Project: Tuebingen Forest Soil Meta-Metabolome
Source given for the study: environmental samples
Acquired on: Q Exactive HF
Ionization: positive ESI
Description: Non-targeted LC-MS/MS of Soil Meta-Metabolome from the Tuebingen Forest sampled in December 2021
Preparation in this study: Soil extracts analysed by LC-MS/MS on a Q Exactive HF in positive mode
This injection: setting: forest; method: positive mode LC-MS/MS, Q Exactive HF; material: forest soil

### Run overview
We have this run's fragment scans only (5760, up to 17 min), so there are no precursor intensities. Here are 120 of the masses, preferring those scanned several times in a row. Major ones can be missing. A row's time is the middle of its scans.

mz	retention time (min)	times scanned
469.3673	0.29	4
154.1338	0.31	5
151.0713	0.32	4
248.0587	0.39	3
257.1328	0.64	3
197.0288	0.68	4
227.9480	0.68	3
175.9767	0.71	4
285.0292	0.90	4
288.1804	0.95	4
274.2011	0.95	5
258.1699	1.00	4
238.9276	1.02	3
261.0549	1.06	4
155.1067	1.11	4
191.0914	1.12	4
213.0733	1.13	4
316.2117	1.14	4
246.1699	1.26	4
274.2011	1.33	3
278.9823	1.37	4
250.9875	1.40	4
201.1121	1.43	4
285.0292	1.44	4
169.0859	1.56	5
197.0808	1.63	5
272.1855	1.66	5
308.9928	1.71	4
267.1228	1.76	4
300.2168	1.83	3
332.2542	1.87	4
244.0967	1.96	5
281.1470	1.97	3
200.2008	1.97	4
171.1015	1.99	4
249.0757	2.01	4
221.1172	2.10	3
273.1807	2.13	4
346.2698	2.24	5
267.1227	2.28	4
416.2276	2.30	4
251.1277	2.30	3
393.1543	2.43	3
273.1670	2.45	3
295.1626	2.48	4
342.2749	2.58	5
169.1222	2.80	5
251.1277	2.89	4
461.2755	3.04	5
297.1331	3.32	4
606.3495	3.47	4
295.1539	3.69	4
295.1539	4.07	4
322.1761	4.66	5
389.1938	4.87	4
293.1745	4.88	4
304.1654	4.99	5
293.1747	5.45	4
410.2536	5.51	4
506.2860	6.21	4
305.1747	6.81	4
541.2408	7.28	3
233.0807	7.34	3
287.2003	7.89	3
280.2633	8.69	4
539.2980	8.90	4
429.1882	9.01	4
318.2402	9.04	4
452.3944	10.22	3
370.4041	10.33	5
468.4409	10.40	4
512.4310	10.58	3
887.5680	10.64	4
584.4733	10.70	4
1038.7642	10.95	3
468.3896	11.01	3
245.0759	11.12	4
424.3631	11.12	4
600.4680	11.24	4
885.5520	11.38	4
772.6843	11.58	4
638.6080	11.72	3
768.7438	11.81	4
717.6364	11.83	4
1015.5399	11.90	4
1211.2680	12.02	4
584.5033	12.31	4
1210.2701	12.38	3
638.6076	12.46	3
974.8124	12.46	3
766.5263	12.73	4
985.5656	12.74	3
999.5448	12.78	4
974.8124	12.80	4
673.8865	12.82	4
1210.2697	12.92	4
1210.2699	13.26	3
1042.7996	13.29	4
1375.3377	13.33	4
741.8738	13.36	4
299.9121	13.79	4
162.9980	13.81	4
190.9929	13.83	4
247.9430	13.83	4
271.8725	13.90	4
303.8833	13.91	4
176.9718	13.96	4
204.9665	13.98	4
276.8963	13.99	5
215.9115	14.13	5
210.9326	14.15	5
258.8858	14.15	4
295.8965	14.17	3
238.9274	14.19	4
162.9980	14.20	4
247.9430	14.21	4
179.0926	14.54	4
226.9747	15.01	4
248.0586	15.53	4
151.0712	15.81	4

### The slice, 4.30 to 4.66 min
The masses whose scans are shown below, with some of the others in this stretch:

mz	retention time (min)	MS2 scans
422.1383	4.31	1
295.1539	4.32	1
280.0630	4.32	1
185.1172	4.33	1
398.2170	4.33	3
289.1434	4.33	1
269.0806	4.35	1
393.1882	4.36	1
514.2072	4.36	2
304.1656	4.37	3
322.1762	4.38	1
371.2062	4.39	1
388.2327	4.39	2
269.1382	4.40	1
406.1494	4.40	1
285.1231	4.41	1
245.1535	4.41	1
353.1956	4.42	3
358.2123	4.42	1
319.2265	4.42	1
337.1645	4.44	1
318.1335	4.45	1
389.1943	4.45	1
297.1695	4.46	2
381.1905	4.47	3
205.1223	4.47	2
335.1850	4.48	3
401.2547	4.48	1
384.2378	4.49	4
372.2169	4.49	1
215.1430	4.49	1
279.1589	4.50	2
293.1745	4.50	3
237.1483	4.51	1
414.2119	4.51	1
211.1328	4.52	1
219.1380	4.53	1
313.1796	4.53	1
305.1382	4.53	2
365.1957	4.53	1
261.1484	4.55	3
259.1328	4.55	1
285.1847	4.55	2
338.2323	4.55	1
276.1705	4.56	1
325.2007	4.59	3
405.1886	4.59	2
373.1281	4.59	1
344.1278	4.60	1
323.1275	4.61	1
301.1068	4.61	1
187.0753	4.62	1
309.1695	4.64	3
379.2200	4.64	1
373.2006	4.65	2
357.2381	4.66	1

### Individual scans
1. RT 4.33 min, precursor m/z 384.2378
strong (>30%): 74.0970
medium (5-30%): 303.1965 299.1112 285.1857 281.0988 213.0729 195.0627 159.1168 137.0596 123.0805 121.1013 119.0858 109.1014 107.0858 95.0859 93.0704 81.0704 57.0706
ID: Ion formula C20H34NO6+; adduct and structure open. Confidence 0.98.
Assigned peaks: 57.0706: C4H9+ | 81.0704: C6H9+ | 93.0704: C7H9+ | 95.0859: C7H11+ | 107.0858: C8H11+ | 109.1014: C8H13+ | 119.0858: C9H11+ | 137.0596: C8H9O2+ | 285.1857: C19H25O2+ | 303.1965: C19H27O3+

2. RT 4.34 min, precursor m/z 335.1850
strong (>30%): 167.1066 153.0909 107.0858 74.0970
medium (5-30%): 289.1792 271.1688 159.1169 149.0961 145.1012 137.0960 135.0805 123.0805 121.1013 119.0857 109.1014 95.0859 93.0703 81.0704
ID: Ion formula C19H27O5+; adduct and structure open. Confidence 0.98.
Assigned peaks: 81.0704: C6H9+ | 93.0703: C7H9+ | 95.0859: C7H11+ | 107.0858: C8H11+ | 109.1014: C8H13+ | 119.0857: C9H11+ | 137.0960: C9H13O+ | 153.0909: C9H13O2+ | 167.1066: C10H15O2+

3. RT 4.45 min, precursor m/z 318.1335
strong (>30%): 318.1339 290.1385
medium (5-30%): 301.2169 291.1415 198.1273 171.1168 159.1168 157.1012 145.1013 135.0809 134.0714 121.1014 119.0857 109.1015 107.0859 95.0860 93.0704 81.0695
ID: Ion formula probably C17H20NO5+. Confidence 0.80.
Assigned peaks: 81.0695: C6H9+ | 93.0704: C7H9+ | 95.0860: C7H11+ | 107.0859: C8H11+ | 109.1015: C8H13+ | 119.0857: C9H11+ | 157.1012: C12H13+ | 171.1168: C13H15+ | 198.1273: C14H16N+ | 290.1385: C16H20NO4+ | 318.1339: C17H20NO5+ (precursor)

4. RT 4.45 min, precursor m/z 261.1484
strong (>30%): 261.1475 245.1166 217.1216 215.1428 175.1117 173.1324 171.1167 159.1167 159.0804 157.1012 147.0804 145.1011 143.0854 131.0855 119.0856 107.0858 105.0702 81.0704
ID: Mass differences fit CH2O2 to 215.1428. By mass alone: 173.1324 C13H17+, 171.1167 C13H15+, 159.0804 C11H11O+, 157.1012 C12H13+, 143.0854 C11H11+, 119.0856 C9H11+, 107.0858 C8H11+, 105.0702 C8H9+, 81.0704 C6H9+. No formula scored well. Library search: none.

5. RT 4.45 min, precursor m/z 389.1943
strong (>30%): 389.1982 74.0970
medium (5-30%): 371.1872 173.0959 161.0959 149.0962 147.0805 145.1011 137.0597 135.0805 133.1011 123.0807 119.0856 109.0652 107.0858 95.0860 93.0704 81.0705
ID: By mass alone: 119.0856 C9H11+, 109.0652 C7H9O+, 107.0858 C8H11+, 95.0860 C7H11+, 93.0704 C7H9+, 81.0705 C6H9+, 74.0970 C4H12N+. No formula scored well. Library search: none.

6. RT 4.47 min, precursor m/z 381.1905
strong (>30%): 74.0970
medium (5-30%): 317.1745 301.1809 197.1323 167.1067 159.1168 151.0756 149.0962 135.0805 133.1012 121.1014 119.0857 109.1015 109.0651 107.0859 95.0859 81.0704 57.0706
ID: Likely formula C20H28O7 ([M+H]+, ion C20H29O7+). Confidence 0.81.
Assigned peaks: 57.0706: C4H9+ | 81.0704: C6H9+ | 95.0859: C7H11+ | 107.0859: C8H11+ | 109.0651: C7H9O+ | 109.1015: C8H13+ | 119.0857: C9H11+ | 151.0756: C9H11O2+ | 167.1067: C10H15O2+ | 197.1323: C15H17+ | 301.1809: C19H25O3+ | 317.1745: C19H25O4+

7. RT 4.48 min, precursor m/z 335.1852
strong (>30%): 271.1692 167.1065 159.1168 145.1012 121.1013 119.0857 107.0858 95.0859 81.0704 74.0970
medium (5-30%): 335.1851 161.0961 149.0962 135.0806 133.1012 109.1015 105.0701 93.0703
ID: Ion formula C19H27O5+; adduct and structure open. Confidence 1.00.
Assigned peaks: 81.0704: C6H9+ | 93.0703: C7H9+ | 95.0859: C7H11+ | 105.0701: C8H9+ | 107.0858: C8H11+ | 109.1015: C8H13+ | 119.0857: C9H11+ | 161.0961: C11H13O+ | 167.1065: C10H15O2+ | 271.1692: C18H23O2+ | 335.1851: C19H27O5+ (precursor)

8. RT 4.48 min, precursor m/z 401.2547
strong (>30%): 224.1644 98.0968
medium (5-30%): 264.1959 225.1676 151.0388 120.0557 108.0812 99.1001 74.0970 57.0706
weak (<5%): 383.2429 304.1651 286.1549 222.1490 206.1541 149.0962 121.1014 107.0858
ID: Candidate ion formulas, none certain: C22H33N4O3+ 0.85. Top candidate: [M+H]+ of C22H32N4O3. If C22H33N4O3+: peaks explained: 264.1959 C16H26NO2+, 224.1644 C13H22NO2+, 206.1541 C13H20NO+, 151.0388 C8H7O3+, 120.0557 C6H6N3+, 108.0812 C7H10N+, 107.0858 C8H11+, 98.0968 C6H12N+, 74.0970 C4H12N+, 57.0706 C4H9+. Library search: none.

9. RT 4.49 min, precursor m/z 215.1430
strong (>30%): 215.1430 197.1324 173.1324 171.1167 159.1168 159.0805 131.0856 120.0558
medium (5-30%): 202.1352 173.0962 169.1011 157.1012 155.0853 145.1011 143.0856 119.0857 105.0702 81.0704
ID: Ion formula C15H19O+; adduct and structure open. Confidence 1.00.
Assigned peaks: 81.0704: C6H9+ | 105.0702: C8H9+ | 119.0857: C9H11+ | 143.0856: C11H11+ | 155.0853: C12H11+ | 157.1012: C12H13+ | 159.0805: C11H11O+ | 169.1011: C13H13+ | 171.1167: C13H15+ | 173.0962: C12H13O+ | 173.1324: C13H17+ | 197.1324: C15H17+ | 202.1352: C14H18O+• | 215.1430: C15H19O+ (precursor)

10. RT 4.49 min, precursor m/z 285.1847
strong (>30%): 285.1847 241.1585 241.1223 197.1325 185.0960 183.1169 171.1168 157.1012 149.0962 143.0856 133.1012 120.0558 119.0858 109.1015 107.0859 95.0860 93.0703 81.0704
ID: Ion formula C19H25O2+; adduct and structure open. Confidence 1.00.
Assigned peaks: 81.0704: C6H9+ | 93.0703: C7H9+ | 95.0860: C7H11+ | 107.0859: C8H11+ | 109.1015: C8H13+ | 119.0858: C9H11+ | 143.0856: C11H11+ | 157.1012: C12H13+ | 171.1168: C13H15+ | 183.1169: C14H15+ | 185.0960: C13H13O+ | 197.1325: C15H17+ | 241.1223: C16H17O2+ | 241.1585: C17H21O+ | 285.1847: C19H25O2+ (precursor)

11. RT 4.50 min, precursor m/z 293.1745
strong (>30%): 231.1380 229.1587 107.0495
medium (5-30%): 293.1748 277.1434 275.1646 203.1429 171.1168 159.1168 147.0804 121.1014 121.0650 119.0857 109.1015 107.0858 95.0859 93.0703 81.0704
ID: Likely formula C17H24O4 ([M+H]+, ion C17H25O4+). Confidence 0.94.
Assigned peaks: 81.0704: C6H9+ | 93.0703: C7H9+ | 95.0859: C7H11+ | 107.0495: C7H7O+ | 107.0858: C8H11+ | 109.1015: C8H13+ | 119.0857: C9H11+ | 121.0650: C8H9O+ | 171.1168: C13H15+ | 203.1429: C14H19O+ | 229.1587: C16H21O+ | 231.1380: C15H19O2+ | 275.1646: C17H23O3+ | 277.1434: C16H21O4+ | 293.1748: C17H25O4+ (precursor)
Candidates for C17H24O4 [M+H]+, with the chance of each: 33% CC1(C(=O)O)CCCC2(C)C1CCC1=CC(=O)CCC12O | 3% Aquilarabietic acid K, CC1(C(=O)O)CCCC2(C)C3CCC(=O)CC3C(=O)CC12 | 64% none of these

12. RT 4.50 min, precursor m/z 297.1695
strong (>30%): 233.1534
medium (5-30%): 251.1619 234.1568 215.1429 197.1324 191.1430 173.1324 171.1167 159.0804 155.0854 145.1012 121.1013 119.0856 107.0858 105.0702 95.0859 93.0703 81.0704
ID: Likely formula C16H24O5 ([M+H]+, ion C16H25O5+). Confidence 0.89.
Assigned peaks: 81.0704: C6H9+ | 93.0703: C7H9+ | 95.0859: C7H11+ | 105.0702: C8H9+ | 107.0858: C8H11+ | 119.0856: C9H11+ | 155.0854: C12H11+ | 159.0804: C11H11O+ | 171.1167: C13H15+ | 173.1324: C13H17+ | 191.1430: C13H19O+ | 197.1324: C15H17+ | 215.1429: C15H19O+ | 233.1534: C15H21O2+

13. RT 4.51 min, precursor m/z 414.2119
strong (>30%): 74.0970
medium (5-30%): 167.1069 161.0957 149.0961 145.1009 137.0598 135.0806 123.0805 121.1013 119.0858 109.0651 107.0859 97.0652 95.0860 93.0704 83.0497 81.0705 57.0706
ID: Ion formula probably C20H32NO8+. Confidence 0.57.
Assigned peaks: 57.0706: C4H9+ | 74.0970: C4H12N+ | 81.0705: C6H9+ | 83.0497: C5H7O+ | 93.0704: C7H9+ | 95.0860: C7H11+ | 97.0652: C6H9O+ | 107.0859: C8H11+ | 109.0651: C7H9O+ | 119.0858: C9H11+ | 137.0598: C8H9O2+ | 161.0957: C11H13O+ | 167.1069: C10H15O2+

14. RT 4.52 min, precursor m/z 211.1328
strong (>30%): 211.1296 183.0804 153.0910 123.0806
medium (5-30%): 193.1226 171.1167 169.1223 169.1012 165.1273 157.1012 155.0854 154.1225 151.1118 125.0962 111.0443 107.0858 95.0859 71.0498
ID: Mass differences fit H2O to 193.1226, C2H2O to 169.1223, CH2O2 to 165.1273, C2H4O2 to 151.1118. By mass alone: 169.1223 C10H17O2+, 165.1273 C11H17O+, 154.1225 C9H16NO+, 151.1118 C10H15O+, 125.0962 C8H13O+, 111.0443 C6H7O2+, 107.0858 C8H11+, 95.0859 C7H11+, 71.0498 C4H7O+. No formula scored well. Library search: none.

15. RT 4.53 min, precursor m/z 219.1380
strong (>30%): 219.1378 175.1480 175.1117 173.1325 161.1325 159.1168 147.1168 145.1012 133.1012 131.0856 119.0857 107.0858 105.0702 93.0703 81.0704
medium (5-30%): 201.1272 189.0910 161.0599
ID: Ion formula C14H19O2+; adduct and structure open. Confidence 1.00.
Assigned peaks: 81.0704: C6H9+ | 93.0703: C7H9+ | 105.0702: C8H9+ | 107.0858: C8H11+ | 119.0857: C9H11+ | 147.1168: C11H15+ | 161.0599: C10H9O2+ | 161.1325: C12H17+ | 173.1325: C13H17+ | 175.1117: C12H15O+ | 175.1480: C13H19+ | 189.0910: C12H13O2+ | 201.1272: C14H17O+ | 219.1378: C14H19O2+ (precursor)

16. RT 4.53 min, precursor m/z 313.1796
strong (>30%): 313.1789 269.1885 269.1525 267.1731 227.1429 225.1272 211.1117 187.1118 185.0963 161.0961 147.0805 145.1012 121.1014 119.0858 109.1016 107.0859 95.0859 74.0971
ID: Ion formula C20H25O3+; adduct and structure open. Confidence 0.96.
Assigned peaks: 95.0859: C7H11+ | 107.0859: C8H11+ | 109.1016: C8H13+ | 119.0858: C9H11+ | 161.0961: C11H13O+ | 185.0963: C13H13O+ | 187.1118: C13H15O+ | 211.1117: C15H15O+ | 225.1272: C16H17O+ | 227.1429: C16H19O+ | 313.1789: C20H25O3+ (precursor)

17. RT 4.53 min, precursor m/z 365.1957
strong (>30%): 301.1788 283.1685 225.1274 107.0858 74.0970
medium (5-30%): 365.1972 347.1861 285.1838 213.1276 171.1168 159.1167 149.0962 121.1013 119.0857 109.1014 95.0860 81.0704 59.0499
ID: Likely formula C20H28O6 ([M+H]+, ion C20H29O6+). Confidence 0.74.
Assigned peaks: 59.0499: C3H7O+ | 81.0704: C6H9+ | 95.0860: C7H11+ | 107.0858: C8H11+ | 109.1014: C8H13+ | 119.0857: C9H11+ | 171.1168: C13H15+ | 213.1276: C15H17O+ | 347.1861: C20H27O5+ | 365.1972: C20H29O6+ (precursor)

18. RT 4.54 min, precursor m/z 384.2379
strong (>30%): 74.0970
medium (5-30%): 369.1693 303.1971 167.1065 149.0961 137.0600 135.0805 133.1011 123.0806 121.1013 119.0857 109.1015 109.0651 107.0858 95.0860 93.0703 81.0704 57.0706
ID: Ion formula C20H34NO6+; adduct and structure open. Confidence 0.98.
Assigned peaks: 57.0706: C4H9+ | 81.0704: C6H9+ | 93.0703: C7H9+ | 95.0860: C7H11+ | 107.0858: C8H11+ | 109.0651: C7H9O+ | 109.1015: C8H13+ | 119.0857: C9H11+ | 137.0600: C8H9O2+ | 167.1065: C10H15O2+ | 303.1971: C19H27O3+

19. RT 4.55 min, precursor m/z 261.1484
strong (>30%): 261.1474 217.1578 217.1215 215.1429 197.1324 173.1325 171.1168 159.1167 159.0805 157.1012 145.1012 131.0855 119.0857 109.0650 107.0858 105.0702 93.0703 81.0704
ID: Mass differences fit CH2O2 to 215.1429, CH2O2 + H2O to 197.1324. By mass alone: 173.1325 C13H17+, 171.1168 C13H15+, 157.1012 C12H13+, 119.0857 C9H11+, 109.0650 C7H9O+, 107.0858 C8H11+, 105.0702 C8H9+, 93.0703 C7H9+, 81.0704 C6H9+. No formula scored well. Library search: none.

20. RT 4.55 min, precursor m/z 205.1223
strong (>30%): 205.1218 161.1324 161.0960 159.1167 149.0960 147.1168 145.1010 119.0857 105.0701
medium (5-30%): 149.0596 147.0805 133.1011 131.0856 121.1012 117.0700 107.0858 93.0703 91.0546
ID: Ion formula C13H17O2+; adduct and structure open. Confidence 0.99.
Assigned peaks: 91.0546: C7H7+ | 93.0703: C7H9+ | 105.0701: C8H9+ | 107.0858: C8H11+ | 117.0700: C9H9+ | 119.0857: C9H11+ | 147.1168: C11H15+ | 149.0596: C9H9O2+ | 161.0960: C11H13O+ | 161.1324: C12H17+ | 205.1218: C13H17O2+ (precursor)

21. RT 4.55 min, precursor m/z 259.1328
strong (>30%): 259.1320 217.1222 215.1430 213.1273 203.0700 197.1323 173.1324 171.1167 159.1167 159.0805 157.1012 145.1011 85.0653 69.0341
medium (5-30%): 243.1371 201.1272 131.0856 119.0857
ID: Ion formula C16H19O3+; adduct and structure open. Confidence 0.99.
Assigned peaks: 69.0341: C4H5O+ | 85.0653: C5H9O+ | 119.0857: C9H11+ | 157.1012: C12H13+ | 159.0805: C11H11O+ | 171.1167: C13H15+ | 173.1324: C13H17+ | 197.1323: C15H17+ | 201.1272: C14H17O+ | 203.0700: C12H11O3+ | 213.1273: C15H17O+ | 215.1430: C15H19O+ | 217.1222: C14H17O2+ | 259.1320: C16H19O3+ (precursor)

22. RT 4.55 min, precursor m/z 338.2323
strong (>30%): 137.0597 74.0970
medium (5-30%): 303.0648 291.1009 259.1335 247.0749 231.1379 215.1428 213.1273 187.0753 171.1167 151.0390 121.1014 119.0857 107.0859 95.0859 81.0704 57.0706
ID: Ion formula C19H32NO4+; adduct and structure open. Confidence 1.00.
Assigned peaks: 57.0706: C4H9+ | 81.0704: C6H9+ | 95.0859: C7H11+ | 107.0859: C8H11+ | 119.0857: C9H11+ | 137.0597: C8H9O2+ | 151.0390: C8H7O3+ | 171.1167: C13H15+

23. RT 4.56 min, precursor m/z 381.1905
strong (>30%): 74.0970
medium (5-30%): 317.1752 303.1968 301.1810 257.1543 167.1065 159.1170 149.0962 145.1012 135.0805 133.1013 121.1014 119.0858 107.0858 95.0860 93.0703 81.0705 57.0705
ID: Likely formula C20H28O7 ([M+H]+, ion C20H29O7+). Confidence 0.81.
Assigned peaks: 57.0705: C4H9+ | 81.0705: C6H9+ | 93.0703: C7H9+ | 95.0860: C7H11+ | 107.0858: C8H11+ | 119.0858: C9H11+ | 167.1065: C10H15O2+ | 257.1543: C17H21O2+ | 301.1810: C19H25O3+ | 303.1968: C19H27O3+ | 317.1752: C19H25O4+

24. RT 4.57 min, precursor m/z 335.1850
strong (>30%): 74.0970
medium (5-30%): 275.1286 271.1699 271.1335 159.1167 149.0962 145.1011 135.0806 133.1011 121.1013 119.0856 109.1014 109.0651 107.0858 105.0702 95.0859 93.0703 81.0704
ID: Ion formula C19H27O5+; adduct and structure open. Confidence 1.00.
Assigned peaks: 81.0704: C6H9+ | 93.0703: C7H9+ | 95.0859: C7H11+ | 105.0702: C8H9+ | 107.0858: C8H11+ | 109.0651: C7H9O+ | 109.1014: C8H13+ | 119.0856: C9H11+ | 271.1335: C17H19O3+ | 271.1699: C18H23O2+ | 275.1286: C16H19O4+

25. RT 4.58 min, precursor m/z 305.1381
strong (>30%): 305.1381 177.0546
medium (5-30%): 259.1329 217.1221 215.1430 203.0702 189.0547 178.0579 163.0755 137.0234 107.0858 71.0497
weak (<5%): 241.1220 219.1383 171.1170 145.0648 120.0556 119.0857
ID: Ion formula C17H21O5+; adduct and structure open. Confidence 0.99.
Assigned peaks: 71.0497: C4H7O+ | 107.0858: C8H11+ | 137.0234: C7H5O3+ | 163.0755: C10H11O2+ | 171.1170: C13H15+ | 177.0546: C10H9O3+ | 189.0547: C11H9O3+ | 203.0702: C12H11O3+ | 215.1430: C15H19O+ | 217.1221: C14H17O2+ | 219.1383: C14H19O2+ | 241.1220: C16H17O2+ | 259.1329: C16H19O3+ | 305.1381: C17H21O5+ (precursor)

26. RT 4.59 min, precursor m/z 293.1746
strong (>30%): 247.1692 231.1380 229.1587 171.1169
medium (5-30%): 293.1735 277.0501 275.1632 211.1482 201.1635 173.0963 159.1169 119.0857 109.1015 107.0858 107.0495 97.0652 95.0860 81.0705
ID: Likely formula C17H24O4 ([M+H]+, ion C17H25O4+). Confidence 0.92.
Assigned peaks: 81.0705: C6H9+ | 95.0860: C7H11+ | 97.0652: C6H9O+ | 107.0495: C7H7O+ | 107.0858: C8H11+ | 109.1015: C8H13+ | 119.0857: C9H11+ | 171.1169: C13H15+ | 173.0963: C12H13O+ | 201.1635: C15H21+ | 211.1482: C16H19+ | 229.1587: C16H21O+ | 231.1380: C15H19O2+ | 247.1692: C16H23O2+ | 293.1735: C17H25O4+ (precursor)
Candidates for C17H24O4 [M+H]+, with the chance of each: 40% Aquilarabietic acid K, CC1(C(=O)O)CCCC2(C)C3CCC(=O)CC3C(=O)CC12 | 6% CC1(C(=O)O)CCCC2(C)C1CCC13OC1C(=O)CCC23 | 5% CC1(C(=O)O)CCCC2(C)C1CCC1=CC(=O)CCC12O | 49% none of these

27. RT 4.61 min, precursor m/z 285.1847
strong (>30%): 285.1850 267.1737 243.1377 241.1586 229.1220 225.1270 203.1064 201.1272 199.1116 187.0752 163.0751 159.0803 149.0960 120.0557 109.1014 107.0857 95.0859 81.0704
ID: Ion formula C19H25O2+; adduct and structure open. Confidence 1.00.
Assigned peaks: 81.0704: C6H9+ | 95.0859: C7H11+ | 107.0857: C8H11+ | 109.1014: C8H13+ | 159.0803: C11H11O+ | 163.0751: C10H11O2+ | 187.0752: C12H11O2+ | 199.1116: C14H15O+ | 201.1272: C14H17O+ | 203.1064: C13H15O2+ | 225.1270: C16H17O+ | 229.1220: C15H17O2+ | 241.1586: C17H21O+ | 243.1377: C16H19O2+ | 285.1850: C19H25O2+ (precursor)

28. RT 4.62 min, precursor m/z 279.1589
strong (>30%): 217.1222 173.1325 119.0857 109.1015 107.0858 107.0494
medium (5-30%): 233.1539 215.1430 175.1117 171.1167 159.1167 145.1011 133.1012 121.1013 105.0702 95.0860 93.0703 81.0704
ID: Likely formula C16H22O4 ([M+H]+, ion C16H23O4+). Confidence 0.85.
Assigned peaks: 81.0704: C6H9+ | 93.0703: C7H9+ | 95.0860: C7H11+ | 105.0702: C8H9+ | 107.0494: C7H7O+ | 107.0858: C8H11+ | 109.1015: C8H13+ | 119.0857: C9H11+ | 171.1167: C13H15+ | 173.1325: C13H17+ | 175.1117: C12H15O+ | 215.1430: C15H19O+ | 217.1222: C14H17O2+ | 233.1539: C15H21O2+

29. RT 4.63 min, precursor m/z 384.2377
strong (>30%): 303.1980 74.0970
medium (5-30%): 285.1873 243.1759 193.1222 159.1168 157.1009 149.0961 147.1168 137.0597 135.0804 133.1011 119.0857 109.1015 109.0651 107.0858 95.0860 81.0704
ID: Ion formula C20H34NO6+; adduct and structure open. Confidence 0.98.
Assigned peaks: 81.0704: C6H9+ | 95.0860: C7H11+ | 107.0858: C8H11+ | 109.0651: C7H9O+ | 109.1015: C8H13+ | 119.0857: C9H11+ | 137.0597: C8H9O2+ | 147.1168: C11H15+ | 157.1009: C12H13+ | 193.1222: C12H17O2+

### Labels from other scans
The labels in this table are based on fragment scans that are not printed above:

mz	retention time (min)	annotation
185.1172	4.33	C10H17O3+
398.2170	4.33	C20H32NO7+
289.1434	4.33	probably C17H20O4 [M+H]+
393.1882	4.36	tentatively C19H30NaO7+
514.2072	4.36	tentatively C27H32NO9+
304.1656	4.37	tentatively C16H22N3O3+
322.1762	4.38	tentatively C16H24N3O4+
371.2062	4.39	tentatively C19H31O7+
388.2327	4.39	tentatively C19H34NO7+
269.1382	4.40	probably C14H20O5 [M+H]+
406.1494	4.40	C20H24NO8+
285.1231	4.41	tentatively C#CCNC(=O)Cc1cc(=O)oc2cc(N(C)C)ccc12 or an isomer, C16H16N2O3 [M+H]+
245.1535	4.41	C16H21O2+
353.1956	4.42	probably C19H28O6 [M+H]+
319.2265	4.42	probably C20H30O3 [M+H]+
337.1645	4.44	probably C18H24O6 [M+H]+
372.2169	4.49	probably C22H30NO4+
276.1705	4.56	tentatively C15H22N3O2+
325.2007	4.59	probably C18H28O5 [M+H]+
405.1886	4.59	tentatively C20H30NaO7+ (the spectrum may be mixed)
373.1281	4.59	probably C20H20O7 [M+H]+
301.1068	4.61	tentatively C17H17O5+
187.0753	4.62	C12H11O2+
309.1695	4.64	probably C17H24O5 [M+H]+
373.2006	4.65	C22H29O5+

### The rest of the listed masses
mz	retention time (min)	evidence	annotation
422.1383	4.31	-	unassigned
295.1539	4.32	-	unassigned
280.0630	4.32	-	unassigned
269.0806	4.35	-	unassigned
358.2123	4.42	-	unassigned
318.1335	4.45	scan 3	tentatively C17H20NO5+
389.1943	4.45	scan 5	unassigned
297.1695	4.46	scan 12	probably C16H24O5 [M+H]+
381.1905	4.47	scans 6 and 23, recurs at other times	probably C20H28O7 [M+H]+ (perhaps background, or a peak's tail)
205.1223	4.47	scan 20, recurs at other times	C13H17O2+ (perhaps background, or a peak's tail)
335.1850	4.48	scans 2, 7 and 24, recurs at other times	C19H27O5+ (perhaps background, or a peak's tail)
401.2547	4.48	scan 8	unassigned
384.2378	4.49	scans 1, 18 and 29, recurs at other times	C20H34NO6+ (perhaps background, or a peak's tail)
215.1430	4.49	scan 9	C15H19O+
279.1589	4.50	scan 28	probably C16H22O4 [M+H]+
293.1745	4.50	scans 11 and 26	probably C17H24O4 [M+H]+
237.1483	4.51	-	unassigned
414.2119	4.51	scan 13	tentatively C20H32NO8+
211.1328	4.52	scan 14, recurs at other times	unassigned (perhaps background, or a peak's tail)
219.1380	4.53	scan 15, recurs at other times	C14H19O2+ (perhaps background, or a peak's tail)
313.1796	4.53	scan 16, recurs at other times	C20H25O3+ (perhaps background, or a peak's tail)
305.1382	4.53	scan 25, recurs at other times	C17H21O5+ (perhaps background, or a peak's tail)
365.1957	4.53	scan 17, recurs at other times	probably C20H28O6 [M+H]+ (perhaps background, or a peak's tail)
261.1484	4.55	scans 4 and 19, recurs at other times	unassigned (perhaps background, or a peak's tail)
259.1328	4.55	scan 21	C16H19O3+
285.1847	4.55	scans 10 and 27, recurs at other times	C19H25O2+ (perhaps background, or a peak's tail)
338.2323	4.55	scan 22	C19H32NO4+
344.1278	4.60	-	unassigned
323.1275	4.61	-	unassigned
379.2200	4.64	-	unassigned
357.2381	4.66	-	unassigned